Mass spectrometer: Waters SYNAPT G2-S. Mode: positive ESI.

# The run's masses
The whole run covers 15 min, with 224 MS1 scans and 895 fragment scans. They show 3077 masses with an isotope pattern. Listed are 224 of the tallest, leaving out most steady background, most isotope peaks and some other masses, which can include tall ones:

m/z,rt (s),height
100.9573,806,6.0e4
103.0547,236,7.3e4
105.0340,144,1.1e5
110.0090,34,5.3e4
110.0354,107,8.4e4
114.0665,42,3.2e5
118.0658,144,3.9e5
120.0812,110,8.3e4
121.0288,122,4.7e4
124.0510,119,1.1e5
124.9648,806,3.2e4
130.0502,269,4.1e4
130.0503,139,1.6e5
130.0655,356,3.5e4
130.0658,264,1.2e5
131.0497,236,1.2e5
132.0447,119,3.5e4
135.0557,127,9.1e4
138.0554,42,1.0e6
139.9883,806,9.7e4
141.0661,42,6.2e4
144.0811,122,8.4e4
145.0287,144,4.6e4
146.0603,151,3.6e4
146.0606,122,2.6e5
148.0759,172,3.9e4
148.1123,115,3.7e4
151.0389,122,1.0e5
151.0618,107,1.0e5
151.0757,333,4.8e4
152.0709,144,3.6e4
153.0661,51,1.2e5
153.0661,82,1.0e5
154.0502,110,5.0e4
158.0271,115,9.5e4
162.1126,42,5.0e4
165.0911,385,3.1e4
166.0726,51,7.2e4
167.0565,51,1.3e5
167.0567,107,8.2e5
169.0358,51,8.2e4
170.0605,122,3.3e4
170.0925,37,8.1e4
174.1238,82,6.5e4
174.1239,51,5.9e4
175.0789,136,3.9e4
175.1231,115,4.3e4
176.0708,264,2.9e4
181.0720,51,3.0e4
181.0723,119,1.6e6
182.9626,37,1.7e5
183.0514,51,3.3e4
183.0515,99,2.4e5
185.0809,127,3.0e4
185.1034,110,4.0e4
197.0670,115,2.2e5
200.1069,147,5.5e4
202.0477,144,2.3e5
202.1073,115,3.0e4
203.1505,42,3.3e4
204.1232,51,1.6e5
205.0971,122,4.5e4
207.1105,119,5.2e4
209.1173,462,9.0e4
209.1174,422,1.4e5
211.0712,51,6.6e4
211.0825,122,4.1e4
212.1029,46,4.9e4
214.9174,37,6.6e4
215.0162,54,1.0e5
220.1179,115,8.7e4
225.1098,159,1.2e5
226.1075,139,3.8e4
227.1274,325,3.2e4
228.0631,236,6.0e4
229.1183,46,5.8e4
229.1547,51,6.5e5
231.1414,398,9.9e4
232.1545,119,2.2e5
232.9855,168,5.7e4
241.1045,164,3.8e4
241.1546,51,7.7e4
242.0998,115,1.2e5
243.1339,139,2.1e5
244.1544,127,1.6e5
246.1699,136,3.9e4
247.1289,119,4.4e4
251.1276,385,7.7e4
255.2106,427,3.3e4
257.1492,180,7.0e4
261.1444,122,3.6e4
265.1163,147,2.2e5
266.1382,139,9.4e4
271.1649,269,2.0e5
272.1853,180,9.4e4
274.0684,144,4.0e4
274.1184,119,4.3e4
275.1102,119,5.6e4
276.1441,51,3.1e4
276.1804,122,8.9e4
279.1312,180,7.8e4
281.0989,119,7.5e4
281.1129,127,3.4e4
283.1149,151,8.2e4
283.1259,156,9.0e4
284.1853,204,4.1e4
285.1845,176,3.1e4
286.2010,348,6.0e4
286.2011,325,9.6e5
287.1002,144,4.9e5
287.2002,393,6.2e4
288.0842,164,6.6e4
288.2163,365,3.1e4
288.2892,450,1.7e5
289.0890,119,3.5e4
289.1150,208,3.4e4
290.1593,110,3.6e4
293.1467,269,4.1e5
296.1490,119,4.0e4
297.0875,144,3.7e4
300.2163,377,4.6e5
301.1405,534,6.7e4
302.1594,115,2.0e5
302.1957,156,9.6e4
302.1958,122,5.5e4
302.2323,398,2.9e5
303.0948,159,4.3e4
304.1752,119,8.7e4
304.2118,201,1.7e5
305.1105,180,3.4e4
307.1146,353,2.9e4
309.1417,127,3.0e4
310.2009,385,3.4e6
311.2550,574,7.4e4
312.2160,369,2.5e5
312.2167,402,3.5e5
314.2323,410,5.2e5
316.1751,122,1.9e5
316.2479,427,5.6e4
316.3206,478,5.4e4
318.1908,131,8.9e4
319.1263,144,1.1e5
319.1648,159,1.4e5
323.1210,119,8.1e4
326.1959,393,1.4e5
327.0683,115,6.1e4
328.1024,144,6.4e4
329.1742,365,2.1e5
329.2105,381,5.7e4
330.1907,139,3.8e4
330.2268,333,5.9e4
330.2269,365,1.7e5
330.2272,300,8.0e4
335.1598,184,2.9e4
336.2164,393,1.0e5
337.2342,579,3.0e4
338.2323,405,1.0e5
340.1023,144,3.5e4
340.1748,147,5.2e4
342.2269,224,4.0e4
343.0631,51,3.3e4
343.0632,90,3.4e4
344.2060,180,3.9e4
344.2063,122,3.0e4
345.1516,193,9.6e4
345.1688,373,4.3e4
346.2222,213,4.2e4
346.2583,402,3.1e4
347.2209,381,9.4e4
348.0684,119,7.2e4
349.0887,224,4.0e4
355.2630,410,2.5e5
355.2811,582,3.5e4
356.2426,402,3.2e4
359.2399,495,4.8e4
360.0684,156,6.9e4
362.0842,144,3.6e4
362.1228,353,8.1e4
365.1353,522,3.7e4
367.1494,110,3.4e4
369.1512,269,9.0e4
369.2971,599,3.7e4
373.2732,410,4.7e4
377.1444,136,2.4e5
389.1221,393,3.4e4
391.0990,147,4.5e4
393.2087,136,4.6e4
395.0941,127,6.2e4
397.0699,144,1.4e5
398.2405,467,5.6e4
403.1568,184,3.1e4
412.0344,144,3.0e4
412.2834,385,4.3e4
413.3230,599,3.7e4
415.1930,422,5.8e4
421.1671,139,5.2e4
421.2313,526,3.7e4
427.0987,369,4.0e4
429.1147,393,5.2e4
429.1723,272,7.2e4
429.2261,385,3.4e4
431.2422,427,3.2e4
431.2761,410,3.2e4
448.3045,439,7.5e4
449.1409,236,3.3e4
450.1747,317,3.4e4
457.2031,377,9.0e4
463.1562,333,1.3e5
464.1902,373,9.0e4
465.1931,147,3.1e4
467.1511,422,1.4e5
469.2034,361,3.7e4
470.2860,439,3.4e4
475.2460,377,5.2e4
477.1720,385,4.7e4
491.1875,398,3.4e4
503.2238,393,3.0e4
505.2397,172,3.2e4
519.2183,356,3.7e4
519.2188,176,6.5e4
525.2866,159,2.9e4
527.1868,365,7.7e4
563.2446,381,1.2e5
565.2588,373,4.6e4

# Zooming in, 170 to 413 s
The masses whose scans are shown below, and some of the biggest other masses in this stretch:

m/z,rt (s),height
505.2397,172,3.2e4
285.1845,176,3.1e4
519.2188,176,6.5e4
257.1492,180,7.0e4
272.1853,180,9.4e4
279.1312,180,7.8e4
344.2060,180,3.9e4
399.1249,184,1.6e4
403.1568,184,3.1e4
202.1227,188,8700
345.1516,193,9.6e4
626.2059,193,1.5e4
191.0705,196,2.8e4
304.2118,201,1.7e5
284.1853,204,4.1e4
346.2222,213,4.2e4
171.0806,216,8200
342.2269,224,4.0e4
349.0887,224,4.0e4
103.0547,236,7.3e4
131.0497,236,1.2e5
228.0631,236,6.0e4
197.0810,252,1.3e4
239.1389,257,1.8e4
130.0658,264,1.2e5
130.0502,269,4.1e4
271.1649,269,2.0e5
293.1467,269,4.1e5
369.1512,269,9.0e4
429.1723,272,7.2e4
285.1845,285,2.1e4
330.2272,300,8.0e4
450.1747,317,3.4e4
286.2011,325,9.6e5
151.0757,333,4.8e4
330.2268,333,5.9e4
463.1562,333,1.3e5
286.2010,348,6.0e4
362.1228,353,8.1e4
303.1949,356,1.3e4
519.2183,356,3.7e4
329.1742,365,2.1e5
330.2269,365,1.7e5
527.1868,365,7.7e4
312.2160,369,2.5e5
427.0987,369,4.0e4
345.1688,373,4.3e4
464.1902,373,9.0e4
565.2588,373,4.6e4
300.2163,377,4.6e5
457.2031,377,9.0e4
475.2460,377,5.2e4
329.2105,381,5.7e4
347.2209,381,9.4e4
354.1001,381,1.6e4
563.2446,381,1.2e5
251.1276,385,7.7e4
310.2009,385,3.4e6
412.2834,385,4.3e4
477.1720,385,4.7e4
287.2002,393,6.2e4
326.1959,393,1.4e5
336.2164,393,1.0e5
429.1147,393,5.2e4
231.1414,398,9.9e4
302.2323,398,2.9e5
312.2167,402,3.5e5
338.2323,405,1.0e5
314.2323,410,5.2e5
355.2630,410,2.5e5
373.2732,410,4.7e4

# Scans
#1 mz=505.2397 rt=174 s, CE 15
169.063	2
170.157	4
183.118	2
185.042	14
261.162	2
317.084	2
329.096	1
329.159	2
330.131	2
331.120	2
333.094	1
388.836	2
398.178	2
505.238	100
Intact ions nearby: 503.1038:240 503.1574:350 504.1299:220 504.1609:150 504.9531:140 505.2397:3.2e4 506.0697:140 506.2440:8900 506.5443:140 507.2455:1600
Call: Best ion formula, uncertain: C25H38NaO9+. Estimated probability 0.54.
Peak formulas, by exact mass: 169.063: C10H10NaO+ | 183.118: C14H15+ | 185.042: C6H10NaO5+ | 317.084: C11H18NaO9+ | 333.094: C15H18NaO7+ | 505.238: precursor

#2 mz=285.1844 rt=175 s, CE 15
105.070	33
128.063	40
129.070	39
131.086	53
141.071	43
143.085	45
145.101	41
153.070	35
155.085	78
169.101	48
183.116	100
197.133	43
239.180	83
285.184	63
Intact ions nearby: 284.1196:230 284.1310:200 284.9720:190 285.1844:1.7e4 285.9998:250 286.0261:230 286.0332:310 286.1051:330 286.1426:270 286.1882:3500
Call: Composition C19H25O2+; not identified further. Estimated probability 1.00.
Peak formulas, by exact mass: 105.070: C8H9+ | 129.070: C10H9+ | 131.086: C10H11+ | 141.071: C11H9+ | 143.085: C11H11+ | 145.101: C11H13+ | 153.070: C12H9+ | 155.085: C12H11+ | 169.101: C13H13+ | 183.116: C14H15+ | 197.133: C15H17+ (C4H8O2 lost) | 239.180: C18H23+ (CH2O2 lost) | 285.184: precursor

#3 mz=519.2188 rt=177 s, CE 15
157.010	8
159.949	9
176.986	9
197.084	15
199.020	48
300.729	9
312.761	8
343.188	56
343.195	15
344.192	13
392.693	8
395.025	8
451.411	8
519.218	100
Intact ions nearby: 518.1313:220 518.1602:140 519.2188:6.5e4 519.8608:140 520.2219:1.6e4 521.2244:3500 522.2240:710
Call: Best ion formula, uncertain: C25H36NaO10+. This scan alone may not settle the call.

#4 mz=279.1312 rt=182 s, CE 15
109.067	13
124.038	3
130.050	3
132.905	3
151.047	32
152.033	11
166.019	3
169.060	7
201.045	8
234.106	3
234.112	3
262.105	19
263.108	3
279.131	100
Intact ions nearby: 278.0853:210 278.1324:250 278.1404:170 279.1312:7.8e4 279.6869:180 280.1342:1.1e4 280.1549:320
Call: Best ion formula, uncertain: C12H20N2NaO4+. Estimated probability 0.57. Likely class: Carboxylic acids and derivatives.
Peak formulas, by exact mass: 130.050: C5H8NO3+ | 151.047: C5H8N2NaO2+ | 152.033: C5H7NNaO3+ | 169.060: C7H9N2O3+ | 234.112: C11H17NNaO3+ (CH3NO lost) | 262.105: C12H17NNaO4+ (NH3 lost) | 279.131: precursor

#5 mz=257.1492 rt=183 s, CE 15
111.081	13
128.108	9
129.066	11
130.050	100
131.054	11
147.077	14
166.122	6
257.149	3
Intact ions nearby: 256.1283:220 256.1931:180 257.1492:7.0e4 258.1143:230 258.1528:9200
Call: C12H21N2O4+; most likely C12H20N2O4 as [M+H]+. No structure assigned. Estimated probability 0.94. Likely class: Carboxylic acids and derivatives.
Peak formulas, by exact mass: 111.081: C7H11O+ | 128.108: C7H14NO+ | 129.066: C5H9N2O2+ | 130.050: C5H8NO3+ | 147.077: C5H11N2O3+ | 166.122: C10H16NO+ (C2H5NO3 lost) | 257.149: precursor
Possible structures for C12H20N2O4 [M+H]+ (probability): C=CCCCCC(=O)NC(CCC(N)=O)C(=O)O (in silico), p=0.08 | N(2)-[(2E)-3-methylhex-2-enoyl]-glutamine, CCCC(C)=CC(=O)NC(CCC(N)=O)C(=O)O, p=0.03 | none of these, p=0.89

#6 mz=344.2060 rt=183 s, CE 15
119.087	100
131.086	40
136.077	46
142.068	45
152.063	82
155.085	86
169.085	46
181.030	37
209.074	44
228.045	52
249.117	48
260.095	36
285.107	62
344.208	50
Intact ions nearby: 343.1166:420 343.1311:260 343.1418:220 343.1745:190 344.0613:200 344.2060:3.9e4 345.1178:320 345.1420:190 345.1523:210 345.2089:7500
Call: Best ion formula, uncertain: C17H30NO6+. This scan alone may not settle the call. Some main peaks are unassigned, so the spectrum may be mixed.

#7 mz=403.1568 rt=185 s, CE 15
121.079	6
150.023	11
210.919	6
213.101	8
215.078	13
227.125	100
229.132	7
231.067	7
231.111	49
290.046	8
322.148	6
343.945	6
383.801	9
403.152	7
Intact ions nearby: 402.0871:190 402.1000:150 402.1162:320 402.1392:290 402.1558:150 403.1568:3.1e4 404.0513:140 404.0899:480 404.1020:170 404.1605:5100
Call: Composition C16H28NaO10+; not identified further. This scan alone may not settle the call. Estimated probability 0.93.
Peak formulas, by exact mass: 227.125: C10H20NaO4+ | 231.067: C13H11O4+

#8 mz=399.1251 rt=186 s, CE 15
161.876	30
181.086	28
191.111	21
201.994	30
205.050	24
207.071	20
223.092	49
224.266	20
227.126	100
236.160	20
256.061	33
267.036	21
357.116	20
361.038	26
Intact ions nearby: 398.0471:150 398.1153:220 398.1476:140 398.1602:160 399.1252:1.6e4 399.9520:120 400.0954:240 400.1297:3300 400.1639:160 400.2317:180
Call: Mass differences fit C2H2O to 357.116, C6H8O6 to 223.092. Formula: undetermined. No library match.

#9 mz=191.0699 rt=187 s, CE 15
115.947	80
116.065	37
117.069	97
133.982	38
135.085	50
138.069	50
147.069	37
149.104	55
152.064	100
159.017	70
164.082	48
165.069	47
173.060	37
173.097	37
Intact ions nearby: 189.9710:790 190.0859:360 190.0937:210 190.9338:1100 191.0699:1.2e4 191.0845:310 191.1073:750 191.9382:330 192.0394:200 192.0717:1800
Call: Best ion formula, uncertain: C11H11O3+. Some main peaks are unassigned, so the spectrum may be mixed.

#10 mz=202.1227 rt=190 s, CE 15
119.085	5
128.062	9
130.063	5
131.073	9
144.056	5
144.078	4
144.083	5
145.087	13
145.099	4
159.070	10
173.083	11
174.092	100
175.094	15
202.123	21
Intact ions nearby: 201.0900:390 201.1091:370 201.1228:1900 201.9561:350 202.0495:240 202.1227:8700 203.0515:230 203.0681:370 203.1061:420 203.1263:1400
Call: Best ion formula, uncertain: C13H16NO+. This scan alone may not settle the call. Estimated probability 0.86.
Peak formulas, by exact mass: 119.085: C9H11+ (C4H5NO lost) | 174.092: C11H12NO+ (C2H4 lost) | 202.123: precursor
Possible structures for C13H15NO [M+H]+ (probability): 6-ethoxy-2,4-dimethylquinoline, CCOc1ccc2nc(C)cc(C)c2c1, p=0.24 | none of these, p=0.76

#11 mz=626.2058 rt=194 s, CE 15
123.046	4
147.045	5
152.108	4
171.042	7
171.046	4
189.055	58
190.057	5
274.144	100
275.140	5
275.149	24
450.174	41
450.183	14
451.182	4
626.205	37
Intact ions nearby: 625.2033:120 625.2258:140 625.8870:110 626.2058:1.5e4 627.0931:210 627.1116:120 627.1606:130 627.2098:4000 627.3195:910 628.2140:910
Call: C28H36NO15+; most likely C28H35NO15 as [M+H]+. No structure assigned. Estimated probability 0.92.
Peak formulas, by exact mass: 147.045: C9H7O2+ | 152.108: C9H14NO+ | 189.055: C11H9O3+ | 274.144: C16H20NO3+ | 451.182: C19H31O12+ | 626.205: precursor

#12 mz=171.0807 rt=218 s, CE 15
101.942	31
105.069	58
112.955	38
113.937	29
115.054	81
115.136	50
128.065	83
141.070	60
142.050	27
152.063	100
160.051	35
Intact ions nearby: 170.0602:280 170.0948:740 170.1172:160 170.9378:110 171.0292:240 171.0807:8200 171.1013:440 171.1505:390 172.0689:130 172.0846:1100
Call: Composition C12H11O+; not identified further. Estimated probability 0.99.
Peak formulas, by exact mass: 105.069: C8H9+ (C4H2O lost) | 115.054: C9H7+ (C3H4O lost) | 141.070: C11H9+ (CH2O lost)
Possible structures for C12H10O [M+H]+ (probability): 2-phenylphenate tetrahydrate, Oc1ccccc1-c1ccccc1, p=0.14 | biphenyl-3-ol, Oc1cccc(-c2ccccc2)c1, p=0.05 | none of these, p=0.81

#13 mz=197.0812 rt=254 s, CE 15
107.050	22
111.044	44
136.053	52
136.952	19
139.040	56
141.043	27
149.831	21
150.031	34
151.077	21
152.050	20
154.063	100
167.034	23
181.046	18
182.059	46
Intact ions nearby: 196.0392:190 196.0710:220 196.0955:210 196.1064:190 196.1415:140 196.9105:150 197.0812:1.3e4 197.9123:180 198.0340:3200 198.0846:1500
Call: Composition C10H13O4+; not identified further. Estimated probability 0.99.
Peak formulas, by exact mass: 107.050: C7H7O+ (C3H6O3 lost) | 111.044: C6H7O2+ (C4H6O2 lost) | 139.040: C7H7O3+ (C3H6O lost) | 167.034: C8H7O4+ (C2H6 lost)
Possible structures for C10H12O4 [M+H]+ (probability): 4,5-dimethoxy-3,6-dimethylcyclohexa-3,5-diene-1,2-dione, COC1=C(C)C(=O)C(=O)C(C)=C1OC, p=0.13 | p-Benzoquinone, 2,5-dimethoxy-3,6-dimethyl-, COC1=C(C)C(=O)C(OC)=C(C)C1=O, p=0.13 | Aurantiogliocladin, COC1=C(OC)C(=O)C(C)=C(C)C1=O, p=0.04 | none of these, p=0.70

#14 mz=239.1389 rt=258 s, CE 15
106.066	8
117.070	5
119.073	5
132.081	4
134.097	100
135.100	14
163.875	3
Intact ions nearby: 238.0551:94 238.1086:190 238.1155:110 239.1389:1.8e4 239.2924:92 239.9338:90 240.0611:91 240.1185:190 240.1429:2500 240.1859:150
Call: C12H19N2O3+; most likely C12H18N2O3 as [M+H]+. No structure assigned. Estimated probability 0.92. Likely class: Carboxylic acids and derivatives.
Peak formulas, by exact mass: 106.066: C7H8N+ | 117.070: C9H9+ | 132.081: C9H10N+ | 134.097: C9H12N+
Possible structures for C12H18N2O3 [M+H]+ (probability): CC(=O)NC(CCCCn1cccc1)C(=O)O (in silico), p=0.21 | none of these, p=0.79

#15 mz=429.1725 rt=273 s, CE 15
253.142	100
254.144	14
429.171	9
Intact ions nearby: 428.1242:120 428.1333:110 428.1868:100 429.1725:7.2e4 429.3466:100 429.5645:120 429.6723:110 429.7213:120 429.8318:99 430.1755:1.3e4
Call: Composition C18H30NaO10+; not identified further. Estimated probability 0.98.
Peak formulas, by exact mass: 253.142: C12H22NaO4+ | 429.171: precursor

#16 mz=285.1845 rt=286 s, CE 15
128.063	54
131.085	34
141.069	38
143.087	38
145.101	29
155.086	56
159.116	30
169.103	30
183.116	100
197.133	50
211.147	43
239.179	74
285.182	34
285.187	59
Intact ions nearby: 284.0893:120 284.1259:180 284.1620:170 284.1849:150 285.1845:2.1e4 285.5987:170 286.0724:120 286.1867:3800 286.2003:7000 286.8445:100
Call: Composition C19H25O2+; not identified further. Estimated probability 1.00.
Peak formulas, by exact mass: 131.085: C10H11+ | 141.069: C11H9+ | 143.087: C11H11+ | 145.101: C11H13+ | 155.086: C12H11+ | 159.116: C12H15+ | 169.103: C13H13+ | 183.116: C14H15+ | 197.133: C15H17+ (C4H8O2 lost) | 211.147: C16H19+ (C3H6O2 lost) | 239.179: C18H23+ (CH2O2 lost) | 285.182: precursor | 285.187: precursor

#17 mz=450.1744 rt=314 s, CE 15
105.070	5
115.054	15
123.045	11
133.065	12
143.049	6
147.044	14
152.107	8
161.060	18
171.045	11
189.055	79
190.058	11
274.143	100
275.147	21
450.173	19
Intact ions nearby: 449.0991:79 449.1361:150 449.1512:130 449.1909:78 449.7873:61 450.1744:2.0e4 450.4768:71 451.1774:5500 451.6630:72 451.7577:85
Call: C22H28NO9+; most likely C22H27NO9 as [M+H]+. No structure assigned. Estimated probability 0.99. Likely class: Organooxygen compounds.
Peak formulas, by exact mass: 105.070: C8H9+ | 115.054: C9H7+ | 123.045: C7H7O2+ | 133.065: C9H9O+ | 143.049: C10H7O+ | 147.044: C9H7O2+ | 152.107: C9H14NO+ | 161.060: C10H9O2+ | 171.045: C11H7O2+ | 189.055: C11H9O3+ | 274.143: C16H20NO3+ | 450.173: precursor
Possible structures for C22H27NO9 [M+H]+ (probability): O=C(O)C1OC(Oc2cc(C=CC=CC(=O)N3CCCCC3)ccc2O)C(O)C(O)C1O, p=0.17 | O=C(O)C1OC(Oc2ccc(C=CC=CC(=O)N3CCCCC3)cc2O)C(O)C(O)C1O (in silico), p=0.06 | none of these, p=0.77

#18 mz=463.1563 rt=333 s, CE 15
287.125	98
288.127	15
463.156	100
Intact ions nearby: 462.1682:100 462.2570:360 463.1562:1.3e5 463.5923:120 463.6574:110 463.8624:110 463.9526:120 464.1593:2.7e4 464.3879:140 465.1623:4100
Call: C21H28NaO10+; most likely C21H28O10 as [M+Na]+. No structure assigned. Estimated probability 0.97.
Peak formulas, by exact mass: 287.125: C15H20NaO4+ | 463.156: precursor
Possible structures for C21H28O10 [M+Na]+ (probability): gamma-CEHC glucuronide, Cc1c(OC2OC(C(=O)O)C(O)C(O)C2O)cc2c(c1C)OC(C)(CCC(=O)O)CC2, p=0.44 | none of these, p=0.56

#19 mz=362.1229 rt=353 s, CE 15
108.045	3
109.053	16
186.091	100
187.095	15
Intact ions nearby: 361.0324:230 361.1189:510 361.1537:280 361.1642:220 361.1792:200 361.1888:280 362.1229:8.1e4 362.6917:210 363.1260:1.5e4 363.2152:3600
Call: C18H20NO7+; most likely C18H19NO7 as [M+H]+. No structure assigned. Estimated probability 0.98. Likely class: Organooxygen compounds.
Peak formulas, by exact mass: 186.091: C12H12NO+
Possible structures for C18H19NO7 [M+H]+ (probability): O=C(O)C1OC(Oc2ccc(Nc3ccccc3)cc2)C(O)C(O)C1O (in silico), p=0.19 | none of these, p=0.81

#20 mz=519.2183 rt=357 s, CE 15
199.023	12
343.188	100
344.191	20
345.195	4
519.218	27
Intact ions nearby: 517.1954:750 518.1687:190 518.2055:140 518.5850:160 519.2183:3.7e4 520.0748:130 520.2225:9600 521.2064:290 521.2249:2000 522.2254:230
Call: C25H36NaO10+; most likely C25H36O10 as [M+Na]+. No structure assigned. Estimated probability 0.93.
Peak formulas, by exact mass: 343.188: C19H28NaO4+ | 519.218: precursor

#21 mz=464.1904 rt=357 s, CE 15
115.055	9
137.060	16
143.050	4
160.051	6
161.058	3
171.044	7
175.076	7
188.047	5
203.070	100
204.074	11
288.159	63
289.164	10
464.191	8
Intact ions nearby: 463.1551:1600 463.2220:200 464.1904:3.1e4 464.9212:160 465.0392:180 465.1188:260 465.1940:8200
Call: C23H30NO9+; most likely C23H29NO9 as [M+H]+. No structure assigned. Estimated probability 0.96. Likely class: Organooxygen compounds.
Peak formulas, by exact mass: 115.055: C9H7+ | 137.060: C8H9O2+ | 143.050: C10H7O+ | 171.044: C11H7O2+ | 175.076: C11H11O2+ | 203.070: C12H11O3+ | 288.159: C17H22NO3+ | 464.191: precursor
Possible structures for C23H29NO9 [M+H]+ (probability): COc1cc(C=CC=CC(=O)N2CCCCC2)ccc1OC1OC(C(=O)O)C(O)C(O)C1O (in silico), p=0.21 | COc1ccc(C=CC=CC(=O)N2CCCCC2)cc1OC1OC(C(=O)O)C(O)C(O)C1O (in silico), p=0.03 | none of these, p=0.76

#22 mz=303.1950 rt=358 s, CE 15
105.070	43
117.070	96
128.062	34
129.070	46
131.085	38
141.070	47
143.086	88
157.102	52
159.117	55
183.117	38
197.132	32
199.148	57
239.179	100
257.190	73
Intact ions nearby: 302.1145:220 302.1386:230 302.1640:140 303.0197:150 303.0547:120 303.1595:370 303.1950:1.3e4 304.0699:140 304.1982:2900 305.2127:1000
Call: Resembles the [M+H]+ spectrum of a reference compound (CC=C(C)C1C(C)=CC2C(O)CCC(C)C2C1=CC=CCC(=O)O, m/z 331.2268); the precursor differs by -C2H4. So [M+H]+ of C19H26O3. The scaffold is a hypothesis.
Peak formulas, by exact mass: 105.070: C8H9+ | 117.070: C9H9+ | 129.070: C10H9+ | 131.085: C10H11+ | 141.070: C11H9+ | 143.086: C11H11+ | 157.102: C12H13+ | 159.117: C12H15+ | 183.117: C14H15+ | 197.132: C15H17+ | 199.148: C15H19+ | 239.179: C18H23+ (CH2O2 + H2O lost) | 257.190: C18H25O+ (CH2O2 lost)

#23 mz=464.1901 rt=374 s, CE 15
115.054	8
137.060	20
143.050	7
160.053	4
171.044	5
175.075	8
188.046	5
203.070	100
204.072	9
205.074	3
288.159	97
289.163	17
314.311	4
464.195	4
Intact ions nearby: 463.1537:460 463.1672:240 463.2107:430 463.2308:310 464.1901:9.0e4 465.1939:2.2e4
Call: C23H30NO9+; most likely C23H29NO9 as [M+H]+. No structure assigned. Estimated probability 0.95. Likely class: Organooxygen compounds.
Peak formulas, by exact mass: 115.054: C9H7+ | 137.060: C8H9O2+ | 143.050: C10H7O+ | 171.044: C11H7O2+ | 175.075: C11H11O2+ | 203.070: C12H11O3+ | 288.159: C17H22NO3+ | 464.195: precursor
Possible structures for C23H29NO9 [M+H]+ (probability): COc1cc(C=CC=CC(=O)N2CCCCC2)ccc1OC1OC(C(=O)O)C(O)C(O)C1O (in silico), p=0.21 | COc1ccc(C=CC=CC(=O)N2CCCCC2)cc1OC1OC(C(=O)O)C(O)C(O)C1O (in silico), p=0.03 | none of these, p=0.76

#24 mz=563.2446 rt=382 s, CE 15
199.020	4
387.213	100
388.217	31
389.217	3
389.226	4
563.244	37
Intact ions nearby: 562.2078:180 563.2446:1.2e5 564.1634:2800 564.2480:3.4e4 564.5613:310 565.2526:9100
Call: C27H40NaO11+; most likely C27H40O11 as [M+Na]+. No structure assigned. Estimated probability 0.97.
Peak formulas, by exact mass: 199.020: C6H8NaO6+ | 387.213: C21H32NaO5+ | 563.244: precursor
Possible structures for C27H40O11 [M+Na]+ (probability): Tetrahydroaldosterone-3-glucuronide, CC12CCC(OC3OC(C(=O)O)C(O)C(O)C3O)CC1CCC1C2C2CC3(C(O)O2)C(C(=O)CO)CCC13, p=0.16 | CC12CCC(O)CC1CCC1C2C(=O)CC2(C)C1CCC2(O)C(=O)COC1OC(C(=O)O)C(O)C(O)C1O, p=0.12 | none of these, p=0.72

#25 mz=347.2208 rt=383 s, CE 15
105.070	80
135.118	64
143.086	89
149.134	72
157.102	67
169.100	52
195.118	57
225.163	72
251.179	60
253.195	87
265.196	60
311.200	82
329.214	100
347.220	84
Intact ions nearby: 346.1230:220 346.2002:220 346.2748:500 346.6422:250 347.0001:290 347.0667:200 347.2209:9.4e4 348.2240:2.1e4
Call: Composition C21H31O4+; not identified further. Estimated probability 1.00.
Peak formulas, by exact mass: 105.070: C8H9+ | 135.118: C10H15+ | 143.086: C11H11+ | 157.102: C12H13+ | 169.100: C13H13+ | 225.163: C17H21+ | 251.179: C19H23+ | 253.195: C19H25+ (C2H6O4 lost) | 265.196: C20H25+ | 311.200: C21H27O2+ (2 H2O lost) | 329.214: C21H29O3+ (H2O lost) | 347.220: precursor

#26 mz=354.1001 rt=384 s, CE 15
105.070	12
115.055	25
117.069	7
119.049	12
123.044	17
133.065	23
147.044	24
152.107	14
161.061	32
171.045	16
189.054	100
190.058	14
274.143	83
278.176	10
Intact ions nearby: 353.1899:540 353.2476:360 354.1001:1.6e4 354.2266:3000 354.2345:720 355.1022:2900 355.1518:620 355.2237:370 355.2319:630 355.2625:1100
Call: C16H20NO6S+; most likely C16H19NO6S as [M+H]+. No structure assigned. Estimated probability 0.96.
Peak formulas, by exact mass: 105.070: C8H9+ | 115.055: C9H7+ | 117.069: C9H9+ | 119.049: C8H7O+ | 123.044: C7H7O2+ | 133.065: C9H9O+ | 147.044: C9H7O2+ | 152.107: C9H14NO+ | 161.061: C10H9O2+ | 171.045: C11H7O2+ | 189.054: C11H9O3+ | 274.143: C16H20NO3+ (SO3 lost)
Possible structures for C16H19NO6S [M+H]+ (probability): O=C(C=CC=Cc1ccc(O)c(OS(=O)(=O)O)c1)N1CCCCC1 (in silico), p=0.08 | O=C(C=CC=Cc1ccc(OS(=O)(=O)O)c(O)c1)N1CCCCC1 (in silico), p=0.07 | none of these, p=0.85

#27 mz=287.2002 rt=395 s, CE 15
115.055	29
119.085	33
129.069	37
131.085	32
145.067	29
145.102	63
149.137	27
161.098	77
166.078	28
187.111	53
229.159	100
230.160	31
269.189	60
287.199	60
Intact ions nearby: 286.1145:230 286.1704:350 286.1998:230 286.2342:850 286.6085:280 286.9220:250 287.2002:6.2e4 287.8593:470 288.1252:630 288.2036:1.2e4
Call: Composition C19H27O2+; not identified further. Estimated probability 0.99.
Peak formulas, by exact mass: 115.055: C9H7+ | 119.085: C9H11+ | 129.069: C10H9+ | 131.085: C10H11+ | 145.102: C11H13+ | 187.111: C13H15O+ | 229.159: C16H21O+ (C3H6O lost) | 269.189: C19H25O+ (H2O lost) | 287.199: precursor

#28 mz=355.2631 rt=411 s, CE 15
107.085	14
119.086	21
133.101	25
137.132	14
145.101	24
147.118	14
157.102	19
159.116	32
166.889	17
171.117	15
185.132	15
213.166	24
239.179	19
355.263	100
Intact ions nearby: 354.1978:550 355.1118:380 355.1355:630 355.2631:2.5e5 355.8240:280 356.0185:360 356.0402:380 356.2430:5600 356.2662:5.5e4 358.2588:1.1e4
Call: Composition C24H35O2+; not identified further. Estimated probability 0.99.
Peak formulas, by exact mass: 107.085: C8H11+ | 119.086: C9H11+ | 133.101: C10H13+ | 137.132: C10H17+ | 145.101: C11H13+ | 147.118: C11H15+ | 157.102: C12H13+ | 159.116: C12H15+ | 171.117: C13H15+ | 185.132: C14H17+ | 213.166: C16H21+ | 239.179: C18H23+ | 355.263: precursor

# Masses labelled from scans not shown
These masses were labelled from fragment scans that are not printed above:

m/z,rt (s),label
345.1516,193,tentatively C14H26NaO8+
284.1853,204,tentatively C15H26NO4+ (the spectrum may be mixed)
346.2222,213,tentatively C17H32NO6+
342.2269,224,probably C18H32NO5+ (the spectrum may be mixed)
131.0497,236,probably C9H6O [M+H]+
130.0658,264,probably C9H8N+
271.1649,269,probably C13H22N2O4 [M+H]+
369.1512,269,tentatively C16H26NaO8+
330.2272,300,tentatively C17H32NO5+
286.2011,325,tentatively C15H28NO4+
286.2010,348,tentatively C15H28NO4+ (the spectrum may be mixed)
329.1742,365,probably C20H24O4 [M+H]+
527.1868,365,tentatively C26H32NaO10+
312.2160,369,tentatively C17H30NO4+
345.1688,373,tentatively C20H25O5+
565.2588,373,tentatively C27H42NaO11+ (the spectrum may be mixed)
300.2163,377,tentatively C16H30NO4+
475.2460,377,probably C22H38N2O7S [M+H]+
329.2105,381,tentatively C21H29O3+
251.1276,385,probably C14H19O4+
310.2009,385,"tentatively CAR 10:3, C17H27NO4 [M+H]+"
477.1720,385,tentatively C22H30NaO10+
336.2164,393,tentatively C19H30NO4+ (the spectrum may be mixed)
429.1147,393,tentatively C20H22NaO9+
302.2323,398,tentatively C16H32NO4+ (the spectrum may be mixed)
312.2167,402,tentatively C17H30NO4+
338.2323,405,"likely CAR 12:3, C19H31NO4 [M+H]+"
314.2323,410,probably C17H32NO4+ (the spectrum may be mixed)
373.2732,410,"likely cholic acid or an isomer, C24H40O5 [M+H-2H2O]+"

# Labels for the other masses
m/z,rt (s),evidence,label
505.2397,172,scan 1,tentatively C25H38NaO9+
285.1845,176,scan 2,C19H25O2+
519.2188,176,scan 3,tentatively C25H36NaO10+
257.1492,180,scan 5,probably C12H20N2O4 [M+H]+
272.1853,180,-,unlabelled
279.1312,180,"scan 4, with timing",probably [M+Na]+ of the molecule that gives 257.1492 (C12H20N2O4)
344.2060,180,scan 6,tentatively C17H30NO6+ (the spectrum may be mixed)
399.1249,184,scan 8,unlabelled
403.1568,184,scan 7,probably C16H28NaO10+
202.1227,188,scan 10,tentatively C13H16NO+
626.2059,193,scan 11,probably C28H35NO15 [M+H]+
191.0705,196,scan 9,tentatively C11H11O3+ (the spectrum may be mixed)
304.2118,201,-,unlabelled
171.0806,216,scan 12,C12H11O+
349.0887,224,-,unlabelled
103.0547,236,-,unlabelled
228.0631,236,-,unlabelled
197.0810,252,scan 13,C10H13O4+
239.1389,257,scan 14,probably C12H18N2O3 [M+H]+
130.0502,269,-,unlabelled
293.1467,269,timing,probably [M+Na]+ of the molecule that gives 271.1649 (C13H22N2O4)
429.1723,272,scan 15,C18H30NaO10+
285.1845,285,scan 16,C19H25O2+
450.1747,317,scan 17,probably C22H27NO9 [M+H]+
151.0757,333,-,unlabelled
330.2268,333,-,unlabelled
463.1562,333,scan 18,probably C21H28O10 [M+Na]+
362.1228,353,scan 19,probably C18H19NO7 [M+H]+
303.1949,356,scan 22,probably C19H26O3 [M+H]+
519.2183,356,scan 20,probably C25H36O10 [M+Na]+
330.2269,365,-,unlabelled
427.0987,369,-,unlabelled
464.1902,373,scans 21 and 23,probably C23H29NO9 [M+H]+
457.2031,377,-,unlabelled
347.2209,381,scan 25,C21H31O4+
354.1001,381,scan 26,probably C16H19NO6S [M+H]+
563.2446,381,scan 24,probably C27H40O11 [M+Na]+
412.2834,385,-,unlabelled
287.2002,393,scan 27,C19H27O2+
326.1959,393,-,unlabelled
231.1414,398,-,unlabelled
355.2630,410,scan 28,C24H35O2+

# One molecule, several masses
- At 180 s, 2 masses probably come from one molecule, C12H20N2O4: 257.1492 [M+H]+ and 279.1312 [M+Na]+.
- At 269 s, 2 masses probably come from one molecule, C13H22N2O4: 271.1649 [M+H]+ and 293.1467 [M+Na]+.